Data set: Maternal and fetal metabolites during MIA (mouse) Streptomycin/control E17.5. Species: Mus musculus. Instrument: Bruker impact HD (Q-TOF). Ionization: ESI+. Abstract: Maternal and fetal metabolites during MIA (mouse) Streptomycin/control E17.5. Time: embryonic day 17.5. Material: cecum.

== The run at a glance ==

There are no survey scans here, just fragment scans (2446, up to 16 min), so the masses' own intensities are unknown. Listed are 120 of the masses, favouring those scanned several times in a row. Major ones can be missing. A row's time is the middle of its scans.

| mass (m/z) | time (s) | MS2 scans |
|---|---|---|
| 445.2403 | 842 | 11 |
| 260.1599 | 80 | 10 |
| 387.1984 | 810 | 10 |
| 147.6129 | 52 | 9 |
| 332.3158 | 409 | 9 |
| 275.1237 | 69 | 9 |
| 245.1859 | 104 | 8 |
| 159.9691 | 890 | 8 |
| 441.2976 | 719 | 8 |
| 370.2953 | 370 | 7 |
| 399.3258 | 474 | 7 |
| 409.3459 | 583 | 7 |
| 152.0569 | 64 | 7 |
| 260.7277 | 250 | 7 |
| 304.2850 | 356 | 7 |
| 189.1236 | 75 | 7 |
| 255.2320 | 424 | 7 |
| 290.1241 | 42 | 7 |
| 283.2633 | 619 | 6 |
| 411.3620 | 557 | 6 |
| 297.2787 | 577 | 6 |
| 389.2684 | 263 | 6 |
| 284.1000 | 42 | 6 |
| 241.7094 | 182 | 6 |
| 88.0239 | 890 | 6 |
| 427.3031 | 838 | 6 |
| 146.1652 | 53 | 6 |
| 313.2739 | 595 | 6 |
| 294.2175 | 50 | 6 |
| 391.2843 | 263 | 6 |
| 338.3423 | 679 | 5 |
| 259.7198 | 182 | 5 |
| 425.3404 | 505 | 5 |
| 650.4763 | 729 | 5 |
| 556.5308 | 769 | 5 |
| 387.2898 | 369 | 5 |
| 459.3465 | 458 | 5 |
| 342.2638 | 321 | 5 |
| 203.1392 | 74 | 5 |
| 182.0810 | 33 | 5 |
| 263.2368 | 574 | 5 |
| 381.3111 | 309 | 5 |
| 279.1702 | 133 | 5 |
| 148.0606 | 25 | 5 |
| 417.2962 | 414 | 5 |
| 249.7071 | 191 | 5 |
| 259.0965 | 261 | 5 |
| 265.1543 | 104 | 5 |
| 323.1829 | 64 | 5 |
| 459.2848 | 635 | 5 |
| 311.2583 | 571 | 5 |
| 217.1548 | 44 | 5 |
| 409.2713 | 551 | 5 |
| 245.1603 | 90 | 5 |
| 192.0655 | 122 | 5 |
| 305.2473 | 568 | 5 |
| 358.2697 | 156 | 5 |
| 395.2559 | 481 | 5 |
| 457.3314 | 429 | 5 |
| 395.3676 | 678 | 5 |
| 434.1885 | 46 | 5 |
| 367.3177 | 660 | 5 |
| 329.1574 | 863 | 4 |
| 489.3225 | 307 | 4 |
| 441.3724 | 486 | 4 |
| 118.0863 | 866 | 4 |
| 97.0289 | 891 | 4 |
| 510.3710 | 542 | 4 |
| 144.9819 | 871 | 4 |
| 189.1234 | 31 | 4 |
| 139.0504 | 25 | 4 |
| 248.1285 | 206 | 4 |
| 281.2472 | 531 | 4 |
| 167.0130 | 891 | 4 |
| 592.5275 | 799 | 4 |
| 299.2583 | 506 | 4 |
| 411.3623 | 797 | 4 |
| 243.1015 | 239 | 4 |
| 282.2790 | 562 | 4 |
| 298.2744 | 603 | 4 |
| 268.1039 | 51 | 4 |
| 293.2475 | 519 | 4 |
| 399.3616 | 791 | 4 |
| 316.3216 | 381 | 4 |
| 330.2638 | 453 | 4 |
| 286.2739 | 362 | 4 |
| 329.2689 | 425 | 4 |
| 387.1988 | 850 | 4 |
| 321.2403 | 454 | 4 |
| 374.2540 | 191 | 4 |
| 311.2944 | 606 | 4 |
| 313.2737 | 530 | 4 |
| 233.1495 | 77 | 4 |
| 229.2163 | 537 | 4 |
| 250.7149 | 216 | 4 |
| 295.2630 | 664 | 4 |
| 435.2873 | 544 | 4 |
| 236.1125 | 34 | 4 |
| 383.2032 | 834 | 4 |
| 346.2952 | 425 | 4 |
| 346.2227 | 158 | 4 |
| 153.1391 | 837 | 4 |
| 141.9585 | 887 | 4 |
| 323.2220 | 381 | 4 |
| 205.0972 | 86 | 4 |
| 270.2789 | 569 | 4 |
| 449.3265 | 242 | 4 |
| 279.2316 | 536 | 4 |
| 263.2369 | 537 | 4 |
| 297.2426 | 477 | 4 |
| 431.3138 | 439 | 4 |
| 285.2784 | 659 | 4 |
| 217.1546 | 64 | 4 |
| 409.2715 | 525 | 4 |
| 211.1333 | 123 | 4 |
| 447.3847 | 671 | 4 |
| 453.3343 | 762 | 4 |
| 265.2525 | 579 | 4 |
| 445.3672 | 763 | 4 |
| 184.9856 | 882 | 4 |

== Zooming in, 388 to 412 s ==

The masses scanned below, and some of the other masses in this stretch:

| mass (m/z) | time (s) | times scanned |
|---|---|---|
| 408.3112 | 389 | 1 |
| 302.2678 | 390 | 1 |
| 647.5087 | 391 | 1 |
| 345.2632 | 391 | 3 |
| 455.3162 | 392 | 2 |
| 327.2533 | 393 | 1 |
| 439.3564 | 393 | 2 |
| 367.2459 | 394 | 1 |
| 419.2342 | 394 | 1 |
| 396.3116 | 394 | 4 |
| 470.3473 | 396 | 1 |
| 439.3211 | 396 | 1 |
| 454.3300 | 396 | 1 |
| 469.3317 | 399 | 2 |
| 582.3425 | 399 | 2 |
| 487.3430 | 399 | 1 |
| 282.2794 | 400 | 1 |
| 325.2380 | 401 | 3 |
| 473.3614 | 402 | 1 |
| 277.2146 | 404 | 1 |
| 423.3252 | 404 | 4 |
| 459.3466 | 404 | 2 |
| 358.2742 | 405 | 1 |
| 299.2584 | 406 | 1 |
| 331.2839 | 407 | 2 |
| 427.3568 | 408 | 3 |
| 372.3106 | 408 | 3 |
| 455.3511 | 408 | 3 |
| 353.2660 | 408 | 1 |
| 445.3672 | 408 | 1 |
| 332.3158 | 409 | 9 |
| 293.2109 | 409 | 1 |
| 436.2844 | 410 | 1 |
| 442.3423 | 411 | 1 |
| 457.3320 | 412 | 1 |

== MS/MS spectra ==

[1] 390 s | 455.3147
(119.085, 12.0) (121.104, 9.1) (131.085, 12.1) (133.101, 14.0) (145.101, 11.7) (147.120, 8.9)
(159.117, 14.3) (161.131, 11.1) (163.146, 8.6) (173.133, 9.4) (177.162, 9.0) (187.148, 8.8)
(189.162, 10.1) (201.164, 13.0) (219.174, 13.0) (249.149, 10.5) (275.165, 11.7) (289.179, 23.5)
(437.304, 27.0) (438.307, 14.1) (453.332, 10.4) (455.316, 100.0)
Ion formula C29H43O4+; adduct and structure open.

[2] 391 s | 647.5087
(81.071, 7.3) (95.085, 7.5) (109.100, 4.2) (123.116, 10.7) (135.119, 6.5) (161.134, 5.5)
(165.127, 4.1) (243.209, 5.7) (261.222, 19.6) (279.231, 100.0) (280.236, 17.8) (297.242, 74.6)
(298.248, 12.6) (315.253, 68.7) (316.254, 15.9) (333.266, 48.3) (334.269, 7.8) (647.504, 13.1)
Small ions: 123.116 C9H15+, 95.085 C7H11+.

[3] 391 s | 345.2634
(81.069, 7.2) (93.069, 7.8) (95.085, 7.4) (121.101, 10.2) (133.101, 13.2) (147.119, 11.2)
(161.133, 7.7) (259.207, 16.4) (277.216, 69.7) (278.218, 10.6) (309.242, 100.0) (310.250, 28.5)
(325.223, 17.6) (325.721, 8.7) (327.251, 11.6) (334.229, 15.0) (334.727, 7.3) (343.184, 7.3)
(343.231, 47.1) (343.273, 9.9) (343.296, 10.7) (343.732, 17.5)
Peaks explained: 309.242 C19H33O3+, 277.216 C18H29O2+, 161.133 C12H17+, 133.101 C10H13+, 121.101 C9H13+, 93.069 C7H9+. Ion formula C19H37O5+; adduct and structure open.

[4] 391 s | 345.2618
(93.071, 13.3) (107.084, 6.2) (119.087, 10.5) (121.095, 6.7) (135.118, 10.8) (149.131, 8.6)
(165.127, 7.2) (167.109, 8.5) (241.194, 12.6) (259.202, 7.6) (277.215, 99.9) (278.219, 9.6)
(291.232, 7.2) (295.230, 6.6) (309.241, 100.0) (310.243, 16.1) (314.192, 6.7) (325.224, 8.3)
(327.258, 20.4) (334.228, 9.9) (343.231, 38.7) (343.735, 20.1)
Mass differences fit 2 H2O to 309.241. Ion formula C19H37O5+; adduct and structure open. A better scan would help confirm this.

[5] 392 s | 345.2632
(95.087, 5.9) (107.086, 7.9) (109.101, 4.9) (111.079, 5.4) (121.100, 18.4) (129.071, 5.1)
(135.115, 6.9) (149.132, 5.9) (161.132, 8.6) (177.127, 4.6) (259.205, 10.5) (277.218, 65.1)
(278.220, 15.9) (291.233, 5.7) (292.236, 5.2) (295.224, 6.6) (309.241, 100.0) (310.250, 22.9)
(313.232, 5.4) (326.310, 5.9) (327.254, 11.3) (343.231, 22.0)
Mass differences fit H2O to 327.254, 2 H2O to 309.241. Fragment formulas: 327.254 C19H35O4+, 259.205 C18H27O+, 121.100 C9H13+. Ion C19H37O5+, likely [M+H]+ of C19H36O5; structure open.

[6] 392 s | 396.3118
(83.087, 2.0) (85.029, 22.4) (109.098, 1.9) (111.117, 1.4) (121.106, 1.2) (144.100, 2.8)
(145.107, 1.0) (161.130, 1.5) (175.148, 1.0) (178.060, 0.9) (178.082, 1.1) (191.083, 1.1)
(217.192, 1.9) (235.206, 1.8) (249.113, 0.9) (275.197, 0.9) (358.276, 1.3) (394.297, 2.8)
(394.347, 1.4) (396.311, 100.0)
Ion formula probably C23H42NO4+. A better scan would help confirm this.

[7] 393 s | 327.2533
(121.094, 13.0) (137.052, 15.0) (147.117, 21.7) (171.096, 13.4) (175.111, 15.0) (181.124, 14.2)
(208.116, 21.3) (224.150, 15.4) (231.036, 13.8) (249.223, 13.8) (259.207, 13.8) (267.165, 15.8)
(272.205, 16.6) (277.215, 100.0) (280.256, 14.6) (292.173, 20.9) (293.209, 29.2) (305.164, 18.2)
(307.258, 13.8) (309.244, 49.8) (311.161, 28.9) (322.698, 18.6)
Fragment formulas: 277.215 C18H29O2+, 175.111 C12H15O+, 147.117 C11H15+. Ion formula C19H35O4+; adduct and structure open. Some main peaks are unassigned, so the spectrum may be mixed.

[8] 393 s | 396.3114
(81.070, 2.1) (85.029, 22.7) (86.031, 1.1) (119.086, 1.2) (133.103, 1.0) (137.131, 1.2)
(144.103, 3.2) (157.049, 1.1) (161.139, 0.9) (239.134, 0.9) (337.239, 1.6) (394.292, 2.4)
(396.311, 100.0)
Assigned product ions: 157.049 C7H9O4+, 119.086 C9H11+, 85.029 C4H5O2+, 81.070 C6H9+. CAR 16:2, C23H41NO4, [M+H]+; acylcarnitine by its class-specific fragments. Double-bond position and branching are not determined.

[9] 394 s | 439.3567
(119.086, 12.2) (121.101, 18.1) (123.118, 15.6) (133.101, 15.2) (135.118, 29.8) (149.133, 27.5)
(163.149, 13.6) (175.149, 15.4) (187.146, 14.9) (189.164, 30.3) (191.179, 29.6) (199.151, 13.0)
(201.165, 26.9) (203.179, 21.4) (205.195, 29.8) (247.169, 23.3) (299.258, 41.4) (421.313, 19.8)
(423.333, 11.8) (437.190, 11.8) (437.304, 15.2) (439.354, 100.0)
Small ions: 149.133 C11H17+, 135.118 C10H15+, 133.101 C10H13+, 121.101 C9H13+, 119.086 C9H11+.

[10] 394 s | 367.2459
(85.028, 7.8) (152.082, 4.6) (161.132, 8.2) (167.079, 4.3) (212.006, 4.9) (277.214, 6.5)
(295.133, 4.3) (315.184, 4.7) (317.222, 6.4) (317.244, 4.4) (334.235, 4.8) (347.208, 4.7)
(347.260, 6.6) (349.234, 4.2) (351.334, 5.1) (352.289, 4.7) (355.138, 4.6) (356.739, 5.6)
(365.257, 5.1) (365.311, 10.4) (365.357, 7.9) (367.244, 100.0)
Comes out with scan 5, and together they fit one molecule, C19H36O5, as [M+H]+ there and [M+Na]+ here. That would make the ion C19H36NaO5+.

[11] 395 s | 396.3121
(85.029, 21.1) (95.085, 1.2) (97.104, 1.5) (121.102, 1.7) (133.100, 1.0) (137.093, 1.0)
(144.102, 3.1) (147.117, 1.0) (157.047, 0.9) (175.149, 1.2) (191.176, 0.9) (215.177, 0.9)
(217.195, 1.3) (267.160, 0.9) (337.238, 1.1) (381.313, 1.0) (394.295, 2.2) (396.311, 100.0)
acylcarnitine; CAR 16:2; C23H41NO4; [M+H]+. Double-bond position and branching are not determined.

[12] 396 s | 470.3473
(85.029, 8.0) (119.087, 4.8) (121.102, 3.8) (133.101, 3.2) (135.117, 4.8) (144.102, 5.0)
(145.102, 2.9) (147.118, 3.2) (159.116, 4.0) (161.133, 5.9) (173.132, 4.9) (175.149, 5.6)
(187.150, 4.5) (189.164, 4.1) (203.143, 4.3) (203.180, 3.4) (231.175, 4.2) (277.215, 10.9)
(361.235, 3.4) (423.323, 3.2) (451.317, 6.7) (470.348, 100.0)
Fragment formulas: 277.215 C18H29O2+, 175.149 C13H19+, 173.132 C13H17+, 161.133 C12H17+, 144.102 C7H14NO2+, 85.029 C4H5O2+. CAR 19:2;O2, C26H47NO6, [M+H]+; acylcarnitine by its class-specific fragments. The places of the oxygens and of any double bond are not determined.

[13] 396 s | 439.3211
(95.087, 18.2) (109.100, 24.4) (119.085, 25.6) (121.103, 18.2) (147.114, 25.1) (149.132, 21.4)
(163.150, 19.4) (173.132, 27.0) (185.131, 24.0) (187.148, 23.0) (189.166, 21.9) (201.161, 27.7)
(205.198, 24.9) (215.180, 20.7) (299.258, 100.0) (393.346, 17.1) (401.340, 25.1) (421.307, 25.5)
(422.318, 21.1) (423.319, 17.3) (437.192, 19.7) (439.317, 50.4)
Small ions: 119.085 C9H11+. Tentative formulas, best first: C29H43O3+, score 0.50.

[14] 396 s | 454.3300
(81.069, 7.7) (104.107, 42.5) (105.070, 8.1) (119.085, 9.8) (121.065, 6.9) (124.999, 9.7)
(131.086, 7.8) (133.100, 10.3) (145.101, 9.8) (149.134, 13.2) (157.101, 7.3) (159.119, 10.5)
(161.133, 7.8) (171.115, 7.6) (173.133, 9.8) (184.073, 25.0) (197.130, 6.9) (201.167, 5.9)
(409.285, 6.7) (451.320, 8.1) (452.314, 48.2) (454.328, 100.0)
Ion formula C22H49NO6P+; adduct and structure open. A better scan would help confirm this.

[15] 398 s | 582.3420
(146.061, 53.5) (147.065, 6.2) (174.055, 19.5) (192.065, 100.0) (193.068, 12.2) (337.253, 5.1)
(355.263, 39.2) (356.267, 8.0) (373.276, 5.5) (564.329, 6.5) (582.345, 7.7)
Ion C34H48NO7+, likely [M+H]+ of C34H47NO7; structure open. Class: Steroids and steroid derivatives.
Chance of each structure for C34H47NO7 [M+H]+:
CC(CCC(=O)O)C1CCC2C3C(O)CC4CC(OC(=O)CC5C(=O)Nc6ccccc65)CCC4(C)C3CC(O)C12C (in silico), p=17%
none of these, p=83%

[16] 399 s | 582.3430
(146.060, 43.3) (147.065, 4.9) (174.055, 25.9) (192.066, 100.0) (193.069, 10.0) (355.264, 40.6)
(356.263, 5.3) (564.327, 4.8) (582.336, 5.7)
Ion C34H48NO7+, likely [M+H]+ of C34H47NO7; structure open. A better scan would help confirm this.
Chance of each structure for C34H47NO7 [M+H]+:
CC(CCC(=O)O)C1CCC2C3C(O)CC4CC(OC(=O)CC5C(=O)Nc6ccccc65)CCC4(C)C3CC(O)C12C (in silico), p=15%
none of these, p=85%

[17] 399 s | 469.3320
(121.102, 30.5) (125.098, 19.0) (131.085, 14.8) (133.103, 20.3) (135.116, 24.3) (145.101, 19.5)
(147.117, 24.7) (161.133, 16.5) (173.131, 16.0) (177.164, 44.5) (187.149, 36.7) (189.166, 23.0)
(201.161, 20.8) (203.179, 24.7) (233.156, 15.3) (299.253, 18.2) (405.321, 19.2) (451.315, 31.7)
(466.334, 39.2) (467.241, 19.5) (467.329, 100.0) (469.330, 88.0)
Ion formula probably C30H45O4+.

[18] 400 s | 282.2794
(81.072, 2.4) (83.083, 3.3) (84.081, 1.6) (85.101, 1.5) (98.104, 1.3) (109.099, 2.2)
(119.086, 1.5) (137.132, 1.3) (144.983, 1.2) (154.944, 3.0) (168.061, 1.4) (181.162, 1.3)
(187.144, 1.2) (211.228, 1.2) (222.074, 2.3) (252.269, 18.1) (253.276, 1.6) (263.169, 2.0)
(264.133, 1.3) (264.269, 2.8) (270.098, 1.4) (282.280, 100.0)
Ion formula C18H36NO+; adduct and structure open.

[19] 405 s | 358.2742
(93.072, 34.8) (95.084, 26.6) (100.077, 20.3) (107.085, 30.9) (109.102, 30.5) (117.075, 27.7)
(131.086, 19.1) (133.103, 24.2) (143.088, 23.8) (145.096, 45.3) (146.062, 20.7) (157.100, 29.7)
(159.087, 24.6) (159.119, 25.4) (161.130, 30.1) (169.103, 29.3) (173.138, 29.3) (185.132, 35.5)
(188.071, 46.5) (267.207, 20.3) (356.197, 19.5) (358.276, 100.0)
Assigned ions: 188.071 C11H10NO2+, 185.132 C14H17+, 131.086 C10H11+, 107.085 C8H11+. Ion formula probably C23H36NO2+. Some main peaks are unassigned, so the spectrum may be mixed.

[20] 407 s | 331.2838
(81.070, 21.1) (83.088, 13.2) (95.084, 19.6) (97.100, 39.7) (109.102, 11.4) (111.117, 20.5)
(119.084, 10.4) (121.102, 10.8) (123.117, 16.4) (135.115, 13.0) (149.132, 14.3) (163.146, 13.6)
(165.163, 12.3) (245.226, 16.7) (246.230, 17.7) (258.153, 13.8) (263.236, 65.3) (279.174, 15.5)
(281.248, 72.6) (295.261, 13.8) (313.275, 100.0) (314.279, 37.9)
Ion formula C19H39O4+; adduct and structure open.

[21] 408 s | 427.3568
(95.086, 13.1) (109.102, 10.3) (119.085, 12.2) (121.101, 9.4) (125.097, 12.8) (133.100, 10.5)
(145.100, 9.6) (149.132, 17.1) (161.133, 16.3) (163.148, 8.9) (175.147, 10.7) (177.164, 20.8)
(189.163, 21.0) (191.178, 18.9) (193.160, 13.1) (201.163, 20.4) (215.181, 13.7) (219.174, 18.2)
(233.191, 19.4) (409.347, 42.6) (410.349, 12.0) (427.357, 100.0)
Peaks explained: 409.347 C29H45O+, 233.191 C16H25O+, 219.174 C15H23O+, 201.163 C15H21+, 189.163 C14H21+, 177.164 C13H21+. Ion formula C29H47O2+; adduct and structure open.

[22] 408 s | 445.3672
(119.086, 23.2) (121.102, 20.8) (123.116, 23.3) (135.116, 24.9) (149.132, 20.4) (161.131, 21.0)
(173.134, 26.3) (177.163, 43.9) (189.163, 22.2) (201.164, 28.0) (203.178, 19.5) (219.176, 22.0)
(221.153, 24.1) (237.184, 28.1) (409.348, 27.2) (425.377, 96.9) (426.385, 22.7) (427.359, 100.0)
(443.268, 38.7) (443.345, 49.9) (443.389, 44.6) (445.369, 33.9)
Assigned product ions: 427.359 C29H47O2+, 201.164 C15H21+. Ion formula C29H49O3+; adduct and structure open.

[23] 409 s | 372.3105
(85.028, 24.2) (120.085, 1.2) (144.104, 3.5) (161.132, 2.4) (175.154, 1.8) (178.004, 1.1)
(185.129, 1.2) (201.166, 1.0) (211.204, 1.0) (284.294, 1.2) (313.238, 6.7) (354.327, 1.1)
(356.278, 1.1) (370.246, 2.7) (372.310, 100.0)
Fragment formulas: 356.278 C20H38NO4+, 313.238 C18H33O4+, 284.294 C18H38NO+, 85.028 C4H5O2+. Ion formula C21H42NO4+; adduct and structure open.

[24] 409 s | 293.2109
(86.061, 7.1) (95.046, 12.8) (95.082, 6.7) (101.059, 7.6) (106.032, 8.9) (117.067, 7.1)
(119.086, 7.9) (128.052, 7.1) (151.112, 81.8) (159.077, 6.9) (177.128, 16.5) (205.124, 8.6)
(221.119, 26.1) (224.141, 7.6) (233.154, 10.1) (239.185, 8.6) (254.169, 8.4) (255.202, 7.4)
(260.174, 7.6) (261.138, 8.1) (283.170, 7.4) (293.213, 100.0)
Ion formula probably C18H29O3+.
Chance of each structure for C18H28O3 [M+H]+:
Mueggelone, CCC=CCC1OC1C=CC1CCCCCCCC(=O)O1, p=15%
12,13(S)-EOTrE, CCC=CCC1OC1=CC=CCCCCCCCC(=O)O, p=5%
none of these, p=80%

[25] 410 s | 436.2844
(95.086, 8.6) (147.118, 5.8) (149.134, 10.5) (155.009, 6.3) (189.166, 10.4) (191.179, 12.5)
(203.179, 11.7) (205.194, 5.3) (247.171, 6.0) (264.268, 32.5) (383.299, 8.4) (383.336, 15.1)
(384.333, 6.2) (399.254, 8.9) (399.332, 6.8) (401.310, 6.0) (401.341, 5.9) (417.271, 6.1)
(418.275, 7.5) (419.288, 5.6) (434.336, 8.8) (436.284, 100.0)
Mass differences fit H2O to 418.275. Ion formula probably C28H38NO3+.

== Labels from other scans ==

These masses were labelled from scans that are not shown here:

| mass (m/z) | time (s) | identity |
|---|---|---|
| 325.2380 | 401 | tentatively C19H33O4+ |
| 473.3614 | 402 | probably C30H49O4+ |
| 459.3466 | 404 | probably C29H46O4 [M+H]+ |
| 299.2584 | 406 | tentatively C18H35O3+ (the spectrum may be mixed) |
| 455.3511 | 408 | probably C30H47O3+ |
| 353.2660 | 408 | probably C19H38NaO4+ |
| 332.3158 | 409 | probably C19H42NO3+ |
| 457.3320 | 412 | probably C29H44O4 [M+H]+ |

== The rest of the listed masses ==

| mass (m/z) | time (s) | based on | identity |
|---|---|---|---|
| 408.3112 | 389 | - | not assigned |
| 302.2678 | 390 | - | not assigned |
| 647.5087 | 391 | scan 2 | not assigned |
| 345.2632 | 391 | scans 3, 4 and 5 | probably C19H36O5 [M+H]+ |
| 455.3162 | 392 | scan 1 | C29H43O4+ |
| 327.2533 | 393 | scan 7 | probably C19H35O4+ (the spectrum may be mixed) |
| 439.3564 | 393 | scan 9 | not assigned |
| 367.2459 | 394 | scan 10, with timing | probably [M+Na]+ of the molecule that gives 345.2632 (C19H36O5) |
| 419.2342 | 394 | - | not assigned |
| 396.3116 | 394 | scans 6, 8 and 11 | CAR 16:2, C23H41NO4 [M+H]+ |
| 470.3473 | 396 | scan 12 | CAR 19:2;O2, C26H47NO6 [M+H]+ |
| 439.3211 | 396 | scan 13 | not assigned |
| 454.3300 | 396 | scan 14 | probably C22H49NO6P+ |
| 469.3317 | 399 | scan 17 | tentatively C30H45O4+ |
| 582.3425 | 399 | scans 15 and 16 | probably C34H47NO7 [M+H]+ |
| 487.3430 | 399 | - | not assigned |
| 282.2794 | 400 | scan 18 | C18H36NO+ |
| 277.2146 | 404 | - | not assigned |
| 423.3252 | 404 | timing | probably [M+H-2H2O]+ of the molecule that gives 459.3466 (C29H46O4) |
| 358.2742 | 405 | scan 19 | tentatively C23H36NO2+ (the spectrum may be mixed) |
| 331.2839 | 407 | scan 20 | C19H39O4+ |
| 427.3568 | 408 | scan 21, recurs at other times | C29H47O2+ (perhaps background, or a peak's tail) |
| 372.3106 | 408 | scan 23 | C21H42NO4+ |
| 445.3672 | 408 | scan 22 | probably C29H49O3+ |
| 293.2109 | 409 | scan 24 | tentatively C18H29O3+ |
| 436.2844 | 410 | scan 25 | tentatively C28H38NO3+ |
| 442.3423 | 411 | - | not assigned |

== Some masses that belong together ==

- At 391 s, 2 masses probably come from one molecule, C19H36O5: 345.2632 [M+H]+ and 367.2459 [M+Na]+.
- At 404 s, 2 masses probably come from one molecule, C29H46O4: 459.3466 [M+H]+ and 423.3252 [M+H-2H2O]+.